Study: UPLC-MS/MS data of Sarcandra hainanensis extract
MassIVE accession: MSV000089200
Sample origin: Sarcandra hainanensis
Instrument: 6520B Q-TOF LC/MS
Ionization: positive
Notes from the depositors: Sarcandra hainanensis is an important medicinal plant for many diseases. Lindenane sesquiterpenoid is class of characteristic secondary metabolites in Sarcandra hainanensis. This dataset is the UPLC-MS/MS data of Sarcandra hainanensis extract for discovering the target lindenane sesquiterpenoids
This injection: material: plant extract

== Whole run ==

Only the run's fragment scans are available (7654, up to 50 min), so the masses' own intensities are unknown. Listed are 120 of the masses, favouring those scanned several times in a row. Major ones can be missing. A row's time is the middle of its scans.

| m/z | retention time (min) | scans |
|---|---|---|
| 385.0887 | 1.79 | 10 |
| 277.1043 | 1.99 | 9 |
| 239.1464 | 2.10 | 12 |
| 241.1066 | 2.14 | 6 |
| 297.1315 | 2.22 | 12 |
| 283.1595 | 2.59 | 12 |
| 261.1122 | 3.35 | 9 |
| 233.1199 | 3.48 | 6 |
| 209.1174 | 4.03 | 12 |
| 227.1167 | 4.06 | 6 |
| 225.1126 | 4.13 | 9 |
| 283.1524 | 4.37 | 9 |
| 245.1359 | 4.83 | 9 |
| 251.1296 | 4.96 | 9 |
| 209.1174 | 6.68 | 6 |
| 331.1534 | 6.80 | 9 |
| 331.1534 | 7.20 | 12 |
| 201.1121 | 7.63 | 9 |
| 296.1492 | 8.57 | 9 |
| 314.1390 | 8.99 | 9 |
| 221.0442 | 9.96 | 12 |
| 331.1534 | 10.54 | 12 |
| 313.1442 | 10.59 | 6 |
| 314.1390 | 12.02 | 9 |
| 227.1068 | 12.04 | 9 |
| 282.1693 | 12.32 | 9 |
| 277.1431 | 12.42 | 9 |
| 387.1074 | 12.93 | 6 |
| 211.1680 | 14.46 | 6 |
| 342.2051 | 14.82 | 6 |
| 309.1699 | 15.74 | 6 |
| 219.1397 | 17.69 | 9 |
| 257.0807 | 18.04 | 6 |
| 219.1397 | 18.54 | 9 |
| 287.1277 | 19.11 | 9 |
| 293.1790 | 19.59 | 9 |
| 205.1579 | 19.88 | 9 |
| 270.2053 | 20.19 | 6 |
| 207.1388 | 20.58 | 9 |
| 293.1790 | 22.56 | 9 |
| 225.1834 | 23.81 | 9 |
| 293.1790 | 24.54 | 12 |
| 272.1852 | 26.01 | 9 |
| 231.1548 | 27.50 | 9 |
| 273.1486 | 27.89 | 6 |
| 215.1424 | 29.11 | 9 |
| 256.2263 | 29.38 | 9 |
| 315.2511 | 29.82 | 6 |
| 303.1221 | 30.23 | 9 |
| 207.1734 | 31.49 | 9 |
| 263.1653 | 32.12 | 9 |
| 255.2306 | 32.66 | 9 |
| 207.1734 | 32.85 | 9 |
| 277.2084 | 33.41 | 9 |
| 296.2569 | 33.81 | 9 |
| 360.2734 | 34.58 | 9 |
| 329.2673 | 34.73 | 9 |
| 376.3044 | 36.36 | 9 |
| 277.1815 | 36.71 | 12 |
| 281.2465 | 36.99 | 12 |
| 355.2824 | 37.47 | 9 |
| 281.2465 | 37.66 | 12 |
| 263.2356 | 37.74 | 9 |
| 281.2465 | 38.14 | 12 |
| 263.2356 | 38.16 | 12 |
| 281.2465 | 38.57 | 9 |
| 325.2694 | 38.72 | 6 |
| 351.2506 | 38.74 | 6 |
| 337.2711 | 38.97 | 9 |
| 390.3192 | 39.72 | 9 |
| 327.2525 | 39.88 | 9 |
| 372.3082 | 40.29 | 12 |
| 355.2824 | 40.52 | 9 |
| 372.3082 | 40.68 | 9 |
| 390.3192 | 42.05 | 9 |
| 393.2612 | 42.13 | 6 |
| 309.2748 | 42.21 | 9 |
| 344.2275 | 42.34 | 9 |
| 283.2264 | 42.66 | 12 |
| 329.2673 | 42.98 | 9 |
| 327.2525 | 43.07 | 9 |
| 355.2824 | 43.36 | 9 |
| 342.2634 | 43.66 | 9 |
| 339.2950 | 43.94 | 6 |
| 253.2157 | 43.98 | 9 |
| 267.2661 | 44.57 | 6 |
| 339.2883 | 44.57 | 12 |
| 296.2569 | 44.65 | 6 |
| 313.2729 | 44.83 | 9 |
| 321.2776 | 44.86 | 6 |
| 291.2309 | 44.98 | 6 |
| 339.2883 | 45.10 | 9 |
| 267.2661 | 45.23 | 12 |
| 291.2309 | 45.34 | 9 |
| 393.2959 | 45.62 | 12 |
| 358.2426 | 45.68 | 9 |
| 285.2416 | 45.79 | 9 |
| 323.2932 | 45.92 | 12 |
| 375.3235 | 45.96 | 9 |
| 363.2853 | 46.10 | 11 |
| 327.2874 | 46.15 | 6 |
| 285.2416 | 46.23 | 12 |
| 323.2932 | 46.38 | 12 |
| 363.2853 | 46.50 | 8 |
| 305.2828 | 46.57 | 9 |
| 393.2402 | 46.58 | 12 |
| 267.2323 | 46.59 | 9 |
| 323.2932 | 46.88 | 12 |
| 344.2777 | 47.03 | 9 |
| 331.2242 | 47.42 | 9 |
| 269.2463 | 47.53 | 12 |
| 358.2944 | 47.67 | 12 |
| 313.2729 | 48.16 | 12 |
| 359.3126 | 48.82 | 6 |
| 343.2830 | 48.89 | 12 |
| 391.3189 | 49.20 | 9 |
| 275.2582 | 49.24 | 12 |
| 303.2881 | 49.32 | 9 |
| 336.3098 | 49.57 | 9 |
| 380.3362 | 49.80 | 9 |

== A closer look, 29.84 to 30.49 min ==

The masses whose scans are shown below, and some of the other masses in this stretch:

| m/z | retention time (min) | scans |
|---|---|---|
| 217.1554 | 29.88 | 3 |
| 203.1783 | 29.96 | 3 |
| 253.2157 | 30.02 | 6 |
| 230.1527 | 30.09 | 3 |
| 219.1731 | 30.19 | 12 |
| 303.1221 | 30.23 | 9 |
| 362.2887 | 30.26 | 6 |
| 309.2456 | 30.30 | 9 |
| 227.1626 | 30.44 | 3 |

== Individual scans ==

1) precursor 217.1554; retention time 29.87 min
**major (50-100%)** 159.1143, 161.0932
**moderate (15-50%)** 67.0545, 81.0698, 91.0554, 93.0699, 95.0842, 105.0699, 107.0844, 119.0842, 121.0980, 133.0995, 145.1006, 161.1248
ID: Ion formula C15H21O+; adduct and structure open. This scan alone may not settle the call. Estimated probability 0.98.
Peaks: m/z 119.0842 C9H11+ | m/z 107.0844 C8H11+ | m/z 105.0699 C8H9+ | m/z 95.0842 C7H11+ | m/z 93.0699 C7H9+ | m/z 81.0698 C6H9+ | m/z 67.0545 C5H7+

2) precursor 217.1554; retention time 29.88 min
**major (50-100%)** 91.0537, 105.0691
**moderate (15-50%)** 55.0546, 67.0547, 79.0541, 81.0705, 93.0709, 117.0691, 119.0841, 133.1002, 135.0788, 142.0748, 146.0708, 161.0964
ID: Ion formula C15H21O+; adduct and structure open. Estimated probability 1.00.
Peaks: m/z 161.0964 C11H13O+ | m/z 135.0788 C9H11O+ | m/z 119.0841 C9H11+ | m/z 117.0691 C9H9+ | m/z 105.0691 C8H9+ | m/z 93.0709 C7H9+ | m/z 91.0537 C7H7+ | m/z 81.0705 C6H9+ | m/z 79.0541 C6H7+ | m/z 67.0547 C5H7+ | m/z 55.0546 C4H7+

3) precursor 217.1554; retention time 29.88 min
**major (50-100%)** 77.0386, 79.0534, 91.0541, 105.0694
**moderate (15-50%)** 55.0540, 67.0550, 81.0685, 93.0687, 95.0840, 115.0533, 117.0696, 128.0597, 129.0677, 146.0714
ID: Ion formula C15H21O+; adduct and structure open. Estimated probability 1.00.
Peaks: m/z 117.0696 C9H9+ | m/z 115.0533 C9H7+ | m/z 105.0694 C8H9+ | m/z 95.0840 C7H11+ | m/z 93.0687 C7H9+ | m/z 91.0541 C7H7+ | m/z 81.0685 C6H9+ | m/z 79.0534 C6H7+ | m/z 77.0386 C6H5+ | m/z 67.0550 C5H7+ | m/z 55.0540 C4H7+

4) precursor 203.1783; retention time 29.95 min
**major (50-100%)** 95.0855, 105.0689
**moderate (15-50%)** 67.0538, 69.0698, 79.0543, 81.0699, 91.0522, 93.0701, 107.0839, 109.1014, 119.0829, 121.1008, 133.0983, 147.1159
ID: Ion formula C15H23+; adduct and structure open. Estimated probability 1.00.
Peaks: m/z 147.1159 C11H15+ | m/z 109.1014 C8H13+ | m/z 107.0839 C8H11+ | m/z 105.0689 C8H9+ | m/z 95.0855 C7H11+ | m/z 93.0701 C7H9+ | m/z 81.0699 C6H9+ | m/z 79.0543 C6H7+ | m/z 69.0698 C5H9+ | m/z 67.0538 C5H7+

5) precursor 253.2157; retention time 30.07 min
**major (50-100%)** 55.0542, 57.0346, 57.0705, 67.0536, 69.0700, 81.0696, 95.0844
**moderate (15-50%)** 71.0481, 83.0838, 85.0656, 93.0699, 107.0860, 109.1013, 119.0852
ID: Ion formula C16H29O2+; adduct and structure open. Estimated probability 1.00.
Peaks: m/z 119.0852 C9H11+ | m/z 109.1013 C8H13+ | m/z 107.0860 C8H11+ | m/z 95.0844 C7H11+ | m/z 93.0699 C7H9+ | m/z 85.0656 C5H9O+ | m/z 83.0838 C6H11+ | m/z 81.0696 C6H9+ | m/z 71.0481 C4H7O+ | m/z 69.0700 C5H9+ | m/z 67.0536 C5H7+ | m/z 57.0705 C4H9+ | m/z 57.0346 C3H5O+ | m/z 55.0542 C4H7+

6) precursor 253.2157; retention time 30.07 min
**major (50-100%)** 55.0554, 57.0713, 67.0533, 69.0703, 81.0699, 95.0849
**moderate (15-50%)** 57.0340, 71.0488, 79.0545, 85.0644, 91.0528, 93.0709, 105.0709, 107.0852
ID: Ion formula C16H29O2+; adduct and structure open. Estimated probability 1.00.
Peaks: m/z 107.0852 C8H11+ | m/z 105.0709 C8H9+ | m/z 95.0849 C7H11+ | m/z 93.0709 C7H9+ | m/z 91.0528 C7H7+ | m/z 85.0644 C5H9O+ | m/z 81.0699 C6H9+ | m/z 79.0545 C6H7+ | m/z 71.0488 C4H7O+ | m/z 69.0703 C5H9+ | m/z 67.0533 C5H7+ | m/z 57.0340 C3H5O+ | m/z 55.0554 C4H7+

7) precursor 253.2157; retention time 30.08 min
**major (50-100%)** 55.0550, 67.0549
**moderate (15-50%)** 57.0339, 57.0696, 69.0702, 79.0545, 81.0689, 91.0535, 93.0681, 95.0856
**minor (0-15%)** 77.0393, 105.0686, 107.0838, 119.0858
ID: Ion formula C16H29O2+; adduct and structure open. Estimated probability 1.00.
Peaks: m/z 119.0858 C9H11+ | m/z 107.0838 C8H11+ | m/z 105.0686 C8H9+ | m/z 95.0856 C7H11+ | m/z 93.0681 C7H9+ | m/z 91.0535 C7H7+ | m/z 81.0689 C6H9+ | m/z 79.0545 C6H7+ | m/z 77.0393 C6H5+ | m/z 69.0702 C5H9+ | m/z 67.0549 C5H7+ | m/z 57.0696 C4H9+ | m/z 57.0339 C3H5O+ | m/z 55.0550 C4H7+

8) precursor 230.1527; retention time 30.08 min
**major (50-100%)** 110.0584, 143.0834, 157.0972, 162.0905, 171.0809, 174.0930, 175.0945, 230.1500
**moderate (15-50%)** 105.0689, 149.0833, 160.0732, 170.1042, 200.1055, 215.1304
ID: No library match. Formula: undetermined. Neutral losses: C3H9N to 171.0809, C5H8 to 162.0905.

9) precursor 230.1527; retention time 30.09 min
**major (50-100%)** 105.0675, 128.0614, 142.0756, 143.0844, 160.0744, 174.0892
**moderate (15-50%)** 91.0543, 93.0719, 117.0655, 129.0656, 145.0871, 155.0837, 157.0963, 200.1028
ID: Tentative composition C15H20NO+. Estimated probability 0.80.
Peaks: m/z 174.0892 C11H12NO+ | m/z 160.0744 C10H10NO+ | m/z 155.0837 C12H11+ | m/z 143.0844 C11H11+ | m/z 91.0543 C7H7+

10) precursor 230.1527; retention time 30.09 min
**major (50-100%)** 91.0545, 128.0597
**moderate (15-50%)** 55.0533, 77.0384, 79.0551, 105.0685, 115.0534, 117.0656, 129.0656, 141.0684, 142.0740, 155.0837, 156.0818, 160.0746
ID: Tentative composition C15H20NO+. This scan alone may not settle the call.

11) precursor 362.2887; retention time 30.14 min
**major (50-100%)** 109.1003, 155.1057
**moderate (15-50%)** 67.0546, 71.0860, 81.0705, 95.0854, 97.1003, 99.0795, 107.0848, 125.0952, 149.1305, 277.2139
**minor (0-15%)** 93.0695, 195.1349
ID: Likely the lipid FA 19:1;O3 (C19H36O5, [M+NH4]+). Estimated probability 0.74.
Peaks: m/z 277.2139 C18H29O2+ | m/z 155.1057 C9H15O2+ | m/z 149.1305 C11H17+ | m/z 125.0952 C8H13O+ | m/z 109.1003 C8H13+ | m/z 107.0848 C8H11+ | m/z 99.0795 C6H11O+ | m/z 97.1003 C7H13+ | m/z 95.0854 C7H11+ | m/z 93.0695 C7H9+ | m/z 81.0705 C6H9+ | m/z 71.0860 C5H11+ | m/z 67.0546 C5H7+

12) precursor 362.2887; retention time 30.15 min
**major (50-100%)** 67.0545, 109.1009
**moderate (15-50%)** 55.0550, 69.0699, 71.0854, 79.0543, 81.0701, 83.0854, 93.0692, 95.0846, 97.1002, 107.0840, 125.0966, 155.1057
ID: Tentatively the lipid FA 18:1;O3 methyl ester (C19H36O5, [M+NH4]+). Estimated probability 0.68.
Peaks: m/z 155.1057 C9H15O2+ | m/z 125.0966 C8H13O+ | m/z 109.1009 C8H13+ | m/z 107.0840 C8H11+ | m/z 97.1002 C7H13+ | m/z 95.0846 C7H11+ | m/z 93.0692 C7H9+ | m/z 83.0854 C6H11+ | m/z 81.0701 C6H9+ | m/z 79.0543 C6H7+ | m/z 71.0854 C5H11+ | m/z 69.0699 C5H9+ | m/z 67.0545 C5H7+ | m/z 55.0550 C4H7+

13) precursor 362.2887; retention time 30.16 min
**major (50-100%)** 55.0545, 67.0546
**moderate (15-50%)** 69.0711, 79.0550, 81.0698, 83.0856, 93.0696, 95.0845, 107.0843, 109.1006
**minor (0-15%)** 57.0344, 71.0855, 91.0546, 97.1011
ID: Tentatively the lipid FA 18:1;O3 methyl ester (C19H36O5, [M+NH4]+). Estimated probability 0.68.
Peaks: m/z 109.1006 C8H13+ | m/z 107.0843 C8H11+ | m/z 97.1011 C7H13+ | m/z 95.0845 C7H11+ | m/z 93.0696 C7H9+ | m/z 91.0546 C7H7+ | m/z 83.0856 C6H11+ | m/z 81.0698 C6H9+ | m/z 79.0550 C6H7+ | m/z 71.0855 C5H11+ | m/z 67.0546 C5H7+ | m/z 57.0344 C3H5O+ | m/z 55.0545 C4H7+

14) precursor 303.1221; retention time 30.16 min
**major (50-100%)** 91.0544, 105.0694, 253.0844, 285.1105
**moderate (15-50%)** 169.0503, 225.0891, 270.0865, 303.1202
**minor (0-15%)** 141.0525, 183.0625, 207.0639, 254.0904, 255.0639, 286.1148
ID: C17H19O5+; most likely C17H18O5 as [M+H]+. No structure assigned. Estimated probability 0.90.
Peaks: m/z 303.1202 C17H19O5+ (precursor) | m/z 285.1105 C17H17O4+ | m/z 255.0639 C15H11O4+ | m/z 253.0844 C16H13O3+ | m/z 225.0891 C15H13O2+ | m/z 207.0639 C11H11O4+ | m/z 183.0625 C9H11O4+ | m/z 169.0503 C8H9O4+ | m/z 141.0525 C7H9O3+ | m/z 105.0694 C8H9+ | m/z 91.0544 C7H7+

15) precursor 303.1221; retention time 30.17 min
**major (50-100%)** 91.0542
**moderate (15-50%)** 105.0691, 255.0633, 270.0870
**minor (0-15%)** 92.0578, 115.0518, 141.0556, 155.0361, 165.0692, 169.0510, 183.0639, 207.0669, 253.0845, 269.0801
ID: C17H19O5+; most likely C17H18O5 as [M+H]+. No structure assigned. Estimated probability 0.97. Likely class: Linear 1,3-diarylpropanoids.
Peaks: m/z 269.0801 C16H13O4+ | m/z 255.0633 C15H11O4+ | m/z 253.0845 C16H13O3+ | m/z 183.0639 C9H11O4+ | m/z 165.0692 C13H9+ | m/z 105.0691 C8H9+ | m/z 91.0542 C7H7+

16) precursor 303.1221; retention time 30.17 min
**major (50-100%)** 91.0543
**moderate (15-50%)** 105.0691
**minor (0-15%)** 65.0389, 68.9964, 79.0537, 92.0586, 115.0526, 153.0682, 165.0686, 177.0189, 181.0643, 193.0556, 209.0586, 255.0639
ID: C17H19O5+; most likely C17H18O5 as [M+H]+. No structure assigned. Estimated probability 0.94. Likely class: Linear 1,3-diarylpropanoids.
Peaks: m/z 255.0639 C15H11O4+ | m/z 209.0586 C14H9O2+ | m/z 181.0643 C13H9O+ | m/z 177.0189 C9H5O4+ | m/z 165.0686 C13H9+ | m/z 153.0682 C12H9+ | m/z 115.0526 C9H7+ | m/z 105.0691 C8H9+ | m/z 91.0543 C7H7+ | m/z 79.0537 C6H7+ | m/z 68.9964 C3HO2+ | m/z 65.0389 C5H5+

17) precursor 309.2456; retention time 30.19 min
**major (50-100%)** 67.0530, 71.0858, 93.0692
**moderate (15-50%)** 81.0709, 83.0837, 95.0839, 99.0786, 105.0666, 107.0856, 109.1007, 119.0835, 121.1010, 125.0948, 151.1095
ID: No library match. Formula: undetermined. Small ions: 109.1007 C8H13+, 107.0856 C8H11+, 83.0837 C6H11+, 81.0709 C6H9+, 71.0858 C5H11+.

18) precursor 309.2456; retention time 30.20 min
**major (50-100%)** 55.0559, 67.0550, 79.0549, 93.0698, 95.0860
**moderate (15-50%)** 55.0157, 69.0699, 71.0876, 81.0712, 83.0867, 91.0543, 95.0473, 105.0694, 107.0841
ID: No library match. Formula: undetermined. Small ions: 105.0694 C8H9+, 95.0860 C7H11+, 93.0698 C7H9+, 91.0543 C7H7+, 83.0867 C6H11+, 79.0549 C6H7+, 69.0699 C5H9+, 67.0550 C5H7+. Often a marker: 91.0543 (benzyl or tropylium); isomers are possible.

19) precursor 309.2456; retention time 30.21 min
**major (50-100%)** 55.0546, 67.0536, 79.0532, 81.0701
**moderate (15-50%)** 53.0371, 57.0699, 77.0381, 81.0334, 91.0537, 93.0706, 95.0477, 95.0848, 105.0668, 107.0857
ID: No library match. Formula: undetermined. Small ions: 107.0857 C8H11+, 93.0706 C7H9+, 81.0701 C6H9+, 57.0699 C4H9+, 55.0546 C4H7+.

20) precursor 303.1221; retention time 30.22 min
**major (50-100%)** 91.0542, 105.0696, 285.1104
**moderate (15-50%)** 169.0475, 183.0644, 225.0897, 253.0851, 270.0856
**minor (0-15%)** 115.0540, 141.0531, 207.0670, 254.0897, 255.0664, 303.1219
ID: C17H19O5+; most likely C17H18O5 as [M+H]+. No structure assigned. Estimated probability 0.95.
Possible structures for C17H18O5 [M+H]+ (probability): Dihydropashanone, COc1cc(O)c(C(=O)CCc2ccccc2)c(O)c1OC (0.06) | COc1cc(O)c(OC)c(O)c1C(=O)CCc1ccccc1 (0.04) | not listed (0.90)
Peaks: m/z 303.1219 C17H19O5+ (precursor) | m/z 285.1104 C17H17O4+ | m/z 255.0664 C15H11O4+ | m/z 253.0851 C16H13O3+ | m/z 225.0897 C15H13O2+ | m/z 183.0644 C9H11O4+ | m/z 169.0475 C8H9O4+ | m/z 141.0531 C7H9O3+ | m/z 115.0540 C9H7+ | m/z 105.0696 C8H9+ | m/z 91.0542 C7H7+

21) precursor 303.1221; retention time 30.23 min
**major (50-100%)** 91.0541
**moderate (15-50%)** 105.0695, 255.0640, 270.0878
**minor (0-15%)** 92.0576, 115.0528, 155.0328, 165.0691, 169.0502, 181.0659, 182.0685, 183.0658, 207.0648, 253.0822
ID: C17H19O5+; most likely C17H18O5 as [M+H]+. No structure assigned. Estimated probability 0.97.
Peaks: m/z 255.0640 C15H11O4+ | m/z 207.0648 C11H11O4+ | m/z 183.0658 C9H11O4+ | m/z 169.0502 C8H9O4+ | m/z 165.0691 C13H9+ | m/z 155.0328 C7H7O4+ | m/z 115.0528 C9H7+ | m/z 105.0695 C8H9+ | m/z 91.0541 C7H7+

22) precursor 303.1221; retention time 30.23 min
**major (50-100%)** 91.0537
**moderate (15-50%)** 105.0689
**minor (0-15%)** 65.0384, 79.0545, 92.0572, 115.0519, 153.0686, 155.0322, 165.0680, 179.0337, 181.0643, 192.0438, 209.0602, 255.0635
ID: C17H19O5+; most likely C17H18O5 as [M+H]+. No structure assigned. Estimated probability 0.95.
Peaks: m/z 255.0635 C15H11O4+ | m/z 209.0602 C14H9O2+ | m/z 181.0643 C13H9O+ | m/z 179.0337 C9H7O4+ | m/z 165.0680 C13H9+ | m/z 155.0322 C7H7O4+ | m/z 153.0686 C12H9+ | m/z 105.0689 C8H9+ | m/z 91.0537 C7H7+ | m/z 79.0545 C6H7+ | m/z 65.0384 C5H5+

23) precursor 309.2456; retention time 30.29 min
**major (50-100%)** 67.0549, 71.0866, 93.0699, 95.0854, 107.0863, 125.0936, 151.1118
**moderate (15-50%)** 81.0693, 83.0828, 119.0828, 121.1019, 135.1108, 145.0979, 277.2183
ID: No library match. Formula: undetermined. Neutral losses: CH4O to 277.2183. Small ions: 135.1108 C5H15N2O2+, 107.0863 C8H11+, 95.0854 C7H11+, 93.0699 C7H9+, 71.0866 C5H11+, 67.0549 C5H7+.

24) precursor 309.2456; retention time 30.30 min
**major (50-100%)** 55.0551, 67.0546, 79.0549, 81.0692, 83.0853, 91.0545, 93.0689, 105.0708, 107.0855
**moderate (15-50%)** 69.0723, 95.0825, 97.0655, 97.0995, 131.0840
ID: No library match. Formula: undetermined. Small ions: 107.0855 C8H11+, 97.0995 C7H13+, 97.0655 C6H9O+, 91.0545 C7H7+, 83.0853 C6H11+, 79.0549 C6H7+, 67.0546 C5H7+, 55.0551 C4H7+. Often a marker: 91.0545 (benzyl or tropylium); isomers are possible.

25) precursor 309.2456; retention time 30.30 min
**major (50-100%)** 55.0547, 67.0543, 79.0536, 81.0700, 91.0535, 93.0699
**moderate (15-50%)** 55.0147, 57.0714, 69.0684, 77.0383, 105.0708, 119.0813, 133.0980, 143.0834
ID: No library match. Formula: undetermined. Small ions: 93.0699 C7H9+, 81.0700 C6H9+, 77.0383 C6H5+, 69.0684 C5H9+, 67.0543 C5H7+, 55.0547 C4H7+.

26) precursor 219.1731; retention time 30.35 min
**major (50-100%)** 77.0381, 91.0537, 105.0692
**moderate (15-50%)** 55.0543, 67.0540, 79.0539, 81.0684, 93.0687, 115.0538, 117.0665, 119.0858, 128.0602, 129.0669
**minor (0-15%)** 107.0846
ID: C15H23O+; most likely C15H22O as [M+H]+. No structure assigned. Estimated probability 0.86. Likely class: Prenol lipids.
Peaks: m/z 119.0858 C9H11+ | m/z 115.0538 C9H7+ | m/z 107.0846 C8H11+ | m/z 105.0692 C8H9+ | m/z 93.0687 C7H9+ | m/z 91.0537 C7H7+ | m/z 81.0684 C6H9+ | m/z 79.0539 C6H7+ | m/z 77.0381 C6H5+ | m/z 67.0540 C5H7+ | m/z 55.0543 C4H7+

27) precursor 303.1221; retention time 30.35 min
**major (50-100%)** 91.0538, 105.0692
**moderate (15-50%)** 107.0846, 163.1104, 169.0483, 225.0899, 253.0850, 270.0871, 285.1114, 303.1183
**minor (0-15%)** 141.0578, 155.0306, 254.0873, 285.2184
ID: C17H19O5+; most likely C17H18O5 as [M+H]+. No structure assigned. Estimated probability 0.93. Likely class: Linear 1,3-diarylpropanoids.
Possible structures for C17H18O5 [M+H]+ (probability): Dihydropashanone, COc1cc(O)c(C(=O)CCc2ccccc2)c(O)c1OC (0.06) | COc1cc(O)c(OC)c(O)c1C(=O)CCc1ccccc1 (0.04) | not listed (0.90)
Peaks: m/z 303.1183 C17H19O5+ (precursor) | m/z 285.1114 C17H17O4+ | m/z 253.0850 C16H13O3+ | m/z 225.0899 C15H13O2+ | m/z 169.0483 C8H9O4+ | m/z 163.1104 C11H15O+ | m/z 107.0846 C8H11+ | m/z 105.0692 C8H9+ | m/z 91.0538 C7H7+

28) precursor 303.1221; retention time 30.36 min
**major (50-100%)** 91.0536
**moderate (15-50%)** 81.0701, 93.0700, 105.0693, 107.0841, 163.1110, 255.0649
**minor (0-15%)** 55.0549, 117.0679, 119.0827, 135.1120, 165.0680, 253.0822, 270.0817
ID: Tentative composition C17H19O5+. Estimated probability 0.52.
Peaks: m/z 255.0649 C15H11O4+ | m/z 253.0822 C16H13O3+ | m/z 165.0680 C13H9+ | m/z 163.1110 C11H15O+ | m/z 117.0679 C9H9+ | m/z 107.0841 C8H11+ | m/z 105.0693 C8H9+ | m/z 93.0700 C7H9+ | m/z 91.0536 C7H7+ | m/z 81.0701 C6H9+ | m/z 55.0549 C4H7+

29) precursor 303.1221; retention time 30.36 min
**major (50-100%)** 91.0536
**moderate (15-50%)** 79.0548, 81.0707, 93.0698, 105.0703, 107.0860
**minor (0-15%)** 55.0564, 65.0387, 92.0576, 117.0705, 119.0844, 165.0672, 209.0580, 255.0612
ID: Tentative composition C17H19O5+. Estimated probability 0.56.
Peaks: m/z 209.0580 C14H9O2+ | m/z 119.0844 C9H11+ | m/z 117.0705 C9H9+ | m/z 107.0860 C8H11+ | m/z 105.0703 C8H9+ | m/z 93.0698 C7H9+ | m/z 91.0536 C7H7+ | m/z 81.0707 C6H9+ | m/z 79.0548 C6H7+ | m/z 65.0387 C5H5+

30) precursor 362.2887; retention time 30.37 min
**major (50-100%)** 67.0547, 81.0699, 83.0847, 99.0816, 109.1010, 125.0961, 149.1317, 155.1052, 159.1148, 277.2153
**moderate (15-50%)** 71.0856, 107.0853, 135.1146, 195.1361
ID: Likely the lipid FA 19:1;O3 (C19H36O5, [M+NH4]+). Estimated probability 0.72.
Peaks: m/z 277.2153 C18H29O2+ | m/z 195.1361 C12H19O2+ | m/z 159.1148 C12H15+ | m/z 155.1052 C9H15O2+ | m/z 149.1317 C11H17+ | m/z 125.0961 C8H13O+ | m/z 109.1010 C8H13+ | m/z 107.0853 C8H11+ | m/z 83.0847 C6H11+ | m/z 81.0699 C6H9+ | m/z 71.0856 C5H11+ | m/z 67.0547 C5H7+

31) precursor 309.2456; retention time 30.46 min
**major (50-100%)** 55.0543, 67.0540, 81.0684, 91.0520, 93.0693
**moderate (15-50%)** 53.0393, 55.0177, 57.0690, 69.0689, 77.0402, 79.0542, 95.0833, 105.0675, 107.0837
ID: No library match. Formula: undetermined. Small ions: 79.0542 C6H7+, 69.0689 C5H9+, 67.0540 C5H7+, 57.0690 C4H9+, 55.0543 C4H7+, 55.0177 C3H3O+, 53.0393 C4H5+.

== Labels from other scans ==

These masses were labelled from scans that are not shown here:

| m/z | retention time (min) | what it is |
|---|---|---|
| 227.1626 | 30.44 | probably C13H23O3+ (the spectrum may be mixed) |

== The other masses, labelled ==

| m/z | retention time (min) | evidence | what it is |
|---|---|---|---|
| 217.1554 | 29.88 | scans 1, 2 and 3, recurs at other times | probably C15H21O+ (perhaps background, or a peak's tail) |
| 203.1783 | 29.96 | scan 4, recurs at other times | C15H23+ (perhaps background, or a peak's tail) |
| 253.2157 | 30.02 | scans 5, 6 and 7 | C16H29O2+ |
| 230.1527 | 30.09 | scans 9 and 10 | tentatively C15H20NO+ |
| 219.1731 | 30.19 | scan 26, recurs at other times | probably C15H22O [M+H]+ (perhaps background, or a peak's tail) |
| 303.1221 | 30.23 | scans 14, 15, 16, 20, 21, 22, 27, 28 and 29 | probably C17H18O5 [M+H]+ |
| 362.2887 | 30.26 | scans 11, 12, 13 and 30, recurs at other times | likely FA 19:1;O3, C19H36O5 [M+NH4]+ (perhaps background, or a peak's tail) |
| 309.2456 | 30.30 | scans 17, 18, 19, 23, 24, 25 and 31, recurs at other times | unknown (perhaps background, or a peak's tail) |